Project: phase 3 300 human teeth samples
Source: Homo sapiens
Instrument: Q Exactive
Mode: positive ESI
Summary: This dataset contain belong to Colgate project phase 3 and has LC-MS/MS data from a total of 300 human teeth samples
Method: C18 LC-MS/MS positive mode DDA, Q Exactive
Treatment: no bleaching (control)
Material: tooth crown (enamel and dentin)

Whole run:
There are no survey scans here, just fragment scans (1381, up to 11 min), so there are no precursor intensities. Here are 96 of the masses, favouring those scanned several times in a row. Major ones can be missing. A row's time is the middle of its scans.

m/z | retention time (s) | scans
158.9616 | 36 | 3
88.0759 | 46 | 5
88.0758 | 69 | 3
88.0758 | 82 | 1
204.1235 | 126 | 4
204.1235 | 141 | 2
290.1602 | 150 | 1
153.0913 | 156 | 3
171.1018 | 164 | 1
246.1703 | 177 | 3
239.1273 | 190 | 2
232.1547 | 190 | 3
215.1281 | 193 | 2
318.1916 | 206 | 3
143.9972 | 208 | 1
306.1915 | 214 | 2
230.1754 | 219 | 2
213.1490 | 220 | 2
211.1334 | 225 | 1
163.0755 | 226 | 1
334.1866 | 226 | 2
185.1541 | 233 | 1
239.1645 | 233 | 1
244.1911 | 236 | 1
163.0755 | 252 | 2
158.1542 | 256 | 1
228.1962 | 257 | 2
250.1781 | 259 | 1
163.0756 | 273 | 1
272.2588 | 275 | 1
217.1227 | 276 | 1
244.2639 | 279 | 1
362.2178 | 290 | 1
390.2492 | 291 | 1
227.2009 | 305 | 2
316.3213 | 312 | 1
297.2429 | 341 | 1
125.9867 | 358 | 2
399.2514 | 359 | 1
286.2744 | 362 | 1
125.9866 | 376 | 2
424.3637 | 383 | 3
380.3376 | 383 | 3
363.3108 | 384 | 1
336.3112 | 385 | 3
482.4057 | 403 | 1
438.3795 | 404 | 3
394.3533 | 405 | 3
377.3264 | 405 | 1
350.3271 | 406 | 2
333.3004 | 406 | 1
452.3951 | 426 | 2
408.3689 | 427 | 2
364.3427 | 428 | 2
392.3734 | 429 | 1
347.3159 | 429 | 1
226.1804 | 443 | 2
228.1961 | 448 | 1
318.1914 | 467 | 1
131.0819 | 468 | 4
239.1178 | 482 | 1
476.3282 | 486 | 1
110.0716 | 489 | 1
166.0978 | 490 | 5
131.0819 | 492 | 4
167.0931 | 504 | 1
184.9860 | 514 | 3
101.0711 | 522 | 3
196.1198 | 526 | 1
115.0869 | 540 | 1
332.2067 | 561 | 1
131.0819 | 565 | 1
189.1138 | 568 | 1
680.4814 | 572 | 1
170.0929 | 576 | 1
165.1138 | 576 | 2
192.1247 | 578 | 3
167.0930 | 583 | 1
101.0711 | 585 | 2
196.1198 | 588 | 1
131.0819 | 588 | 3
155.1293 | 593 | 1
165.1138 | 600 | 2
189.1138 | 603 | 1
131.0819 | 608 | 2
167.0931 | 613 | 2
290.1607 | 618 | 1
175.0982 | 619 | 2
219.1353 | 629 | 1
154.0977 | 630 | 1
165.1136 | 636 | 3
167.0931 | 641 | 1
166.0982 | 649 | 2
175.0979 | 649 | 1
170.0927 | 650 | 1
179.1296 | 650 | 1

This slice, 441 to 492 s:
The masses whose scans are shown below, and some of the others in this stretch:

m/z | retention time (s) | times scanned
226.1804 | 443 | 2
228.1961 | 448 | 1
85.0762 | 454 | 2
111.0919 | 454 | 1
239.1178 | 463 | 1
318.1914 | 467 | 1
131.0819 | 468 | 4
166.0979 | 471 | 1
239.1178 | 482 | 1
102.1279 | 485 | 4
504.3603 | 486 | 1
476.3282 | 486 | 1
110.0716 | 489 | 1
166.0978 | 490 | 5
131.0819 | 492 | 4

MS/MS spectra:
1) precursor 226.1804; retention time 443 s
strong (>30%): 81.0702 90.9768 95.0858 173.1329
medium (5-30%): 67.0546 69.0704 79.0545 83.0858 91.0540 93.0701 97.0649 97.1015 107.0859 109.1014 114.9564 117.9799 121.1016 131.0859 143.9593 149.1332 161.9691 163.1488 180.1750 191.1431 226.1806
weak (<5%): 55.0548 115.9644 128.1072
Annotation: Ion formula C13H24NO2+; adduct and structure open.
Peaks: 226.1806: precursor | 191.1431: C13H19O+ (H2O + NH3 lost) | 180.1750: C12H22N+ (CH2O2 lost) | 173.1329: C13H17+ (2 H2O + NH3 lost) | 163.1488: C12H19+ (CH5NO2 lost) | 149.1332: C11H17+ (C2H7NO2 lost) | 131.0859: C10H11+ | 128.1072: C7H14NO+ (C6H10O lost) | 121.1016: C9H13+ | 109.1014: C8H13+ | 107.0859: C8H11+ | 97.1015: C7H13+ | 97.0649: C6H9O+ | 95.0858: C7H11+ | 93.0701: C7H9+ | 91.0540: C7H7+ | 83.0858: C6H11+ | 81.0702: C6H9+ | 79.0545: C6H7+ | 69.0704: C5H9+ | 67.0546: C5H7+ | 55.0548: C4H7+

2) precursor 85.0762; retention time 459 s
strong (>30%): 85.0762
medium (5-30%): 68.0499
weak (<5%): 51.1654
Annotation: Ion formula C4H9N2+; adduct and structure open. This scan alone may not settle the call.
Peaks: 85.0762: precursor | 68.0499: C4H6N+ (NH3 lost)
Structure candidates for C4H8N2 [M+H]+, most likely first: 20% 4-aminobutanenitrile, N#CCCCN | 4% 3,4-dihydro-2H-pyrrol-5-amine, NC1=NCCC1 | 76% none of these

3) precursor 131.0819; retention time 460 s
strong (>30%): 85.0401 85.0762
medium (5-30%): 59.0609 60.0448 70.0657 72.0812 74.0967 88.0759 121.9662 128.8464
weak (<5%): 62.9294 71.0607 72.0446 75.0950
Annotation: C5H11N2O2+; most likely C5H10N2O2 as [M+H]+. No structure assigned. Likely class: Carboxylic acids and derivatives.
Peaks: 88.0759: C4H10NO+ (HNCO lost) | 85.0762: C4H9N2+ (CH2O2 lost) | 85.0401: C3H5N2O+ (C2H6O lost) | 72.0812: C4H10N+ (CHNO2 lost) | 72.0446: C3H6NO+ (C2H5NO lost) | 71.0607: C3H7N2+ (C2H4O2 lost) | 70.0657: C4H8N+ (CH3NO2 lost) | 60.0448: C2H6NO+ (C3H5NO lost) | 59.0609: C2H7N2+ (C3H4O2 lost)
Structure candidates for C5H10N2O2 [M+H]+, most likely first: 20% O=C(O)C1CCCNN1 | 6% 1-amino-l-proline, NN1CCCC1C(=O)O | 5% piperazine-2-carboxylic acid, O=C(O)C1CNCCN1 | 69% none of these

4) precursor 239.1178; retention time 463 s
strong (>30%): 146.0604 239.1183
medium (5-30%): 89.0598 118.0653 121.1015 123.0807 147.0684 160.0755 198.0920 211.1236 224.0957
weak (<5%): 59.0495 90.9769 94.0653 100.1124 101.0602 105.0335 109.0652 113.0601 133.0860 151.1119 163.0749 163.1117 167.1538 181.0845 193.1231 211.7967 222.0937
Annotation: Best ion formula, uncertain: C15H15N2O+. This spectrum alone may not be enough to confirm it.
Peaks: 239.1183: precursor | 224.0957: C14H12N2O+• | 211.1236: C14H15N2+ (CO lost) | 198.0920: C13H12NO+ (C2H3N lost) | 160.0755: C10H10NO+ (C5H5N lost) | 147.0684: C9H9NO+• | 146.0604: C9H8NO+ (C6H7N lost) | 123.0807: C8H11O+ | 118.0653: C8H8N+ | 109.0652: C7H9O+ | 105.0335: C7H5O+ | 94.0653: C6H8N+ | 59.0495: C3H7O+

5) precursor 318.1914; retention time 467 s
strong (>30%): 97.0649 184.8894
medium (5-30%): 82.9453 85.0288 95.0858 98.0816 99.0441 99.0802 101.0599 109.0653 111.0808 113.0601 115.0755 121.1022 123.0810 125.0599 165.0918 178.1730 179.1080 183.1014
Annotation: Best ion formula, uncertain: C15H28NO6+.
Peaks: 183.1014: C10H15O3+ | 165.0918: C10H13O2+ | 125.0599: C7H9O2+ | 123.0810: C8H11O+ | 121.1022: C9H13+ | 115.0755: C6H11O2+ | 113.0601: C6H9O2+ | 111.0808: C7H11O+ | 109.0653: C7H9O+ | 101.0599: C5H9O2+ | 99.0802: C6H11O+ | 99.0441: C5H7O2+ | 97.0649: C6H9O+ | 95.0858: C7H11+ | 85.0288: C4H5O2+

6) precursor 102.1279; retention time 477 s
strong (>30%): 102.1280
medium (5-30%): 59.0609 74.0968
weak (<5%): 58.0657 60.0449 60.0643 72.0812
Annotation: Ion formula C6H16N+; adduct and structure open. Likely class: Organonitrogen compounds.
Peaks: 102.1280: precursor | 74.0968: C4H12N+ (C2H4 lost) | 72.0812: C4H10N+ (C2H6 lost) | 58.0657: C3H8N+ (C3H8 lost)

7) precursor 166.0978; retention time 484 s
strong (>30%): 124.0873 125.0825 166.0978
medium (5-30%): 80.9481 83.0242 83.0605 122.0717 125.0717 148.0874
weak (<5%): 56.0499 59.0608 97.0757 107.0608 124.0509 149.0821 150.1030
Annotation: C8H12N3O+; most likely C8H11N3O as [M+H]+. No structure assigned.
Peaks: 166.0978: precursor | 148.0874: C8H10N3+ (H2O lost) | 125.0717: C6H9N2O+ (C2H3N lost) | 124.0873: C6H10N3+ (C2H2O lost) | 122.0717: C6H8N3+ (C2H4O lost) | 107.0608: C6H7N2+ (C2H5NO lost) | 83.0605: C4H7N2+ (C4H5NO lost) | 83.0242: C3H3N2O+ (C5H9N lost) | 59.0608: C2H7N2+
Structure candidates for C8H11N3O [M+H]+, most likely first: 9% N-(2,5-dimethylpyrimidin-4-yl)acetamide, CC(=O)Nc1nc(C)ncc1C (in silico) | 4% CC(=O)Nc1cnc(C)nc1C (in silico) | 4% CC(=O)Nc1nc(C)cnc1C (in silico) | 83% none of these

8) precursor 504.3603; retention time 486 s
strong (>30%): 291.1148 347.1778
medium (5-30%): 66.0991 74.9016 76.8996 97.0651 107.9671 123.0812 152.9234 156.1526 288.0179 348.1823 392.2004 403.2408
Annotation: Small ions: 123.0812 C8H11O+, 97.0651 C6H9O+. Candidate ion formulas, none certain: C30H51NO3P+, score 0.13. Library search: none.

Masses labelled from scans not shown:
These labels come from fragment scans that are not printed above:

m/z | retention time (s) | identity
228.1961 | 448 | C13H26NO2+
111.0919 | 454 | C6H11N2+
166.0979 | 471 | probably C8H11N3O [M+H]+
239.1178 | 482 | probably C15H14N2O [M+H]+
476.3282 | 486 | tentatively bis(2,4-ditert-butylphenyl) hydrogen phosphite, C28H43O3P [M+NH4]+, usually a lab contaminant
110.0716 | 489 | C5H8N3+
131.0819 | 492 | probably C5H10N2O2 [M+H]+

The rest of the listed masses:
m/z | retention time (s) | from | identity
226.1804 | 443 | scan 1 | C13H24NO2+
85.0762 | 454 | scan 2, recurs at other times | probably C4H9N2+ (perhaps background, or a peak's tail)
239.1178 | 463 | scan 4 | tentatively C15H15N2O+
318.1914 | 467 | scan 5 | tentatively C15H28NO6+
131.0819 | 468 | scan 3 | probably C5H10N2O2 [M+H]+
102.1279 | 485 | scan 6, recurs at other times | C6H16N+ (perhaps background, or a peak's tail)
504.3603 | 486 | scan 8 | not assigned
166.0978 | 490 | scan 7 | probably C8H11N3O [M+H]+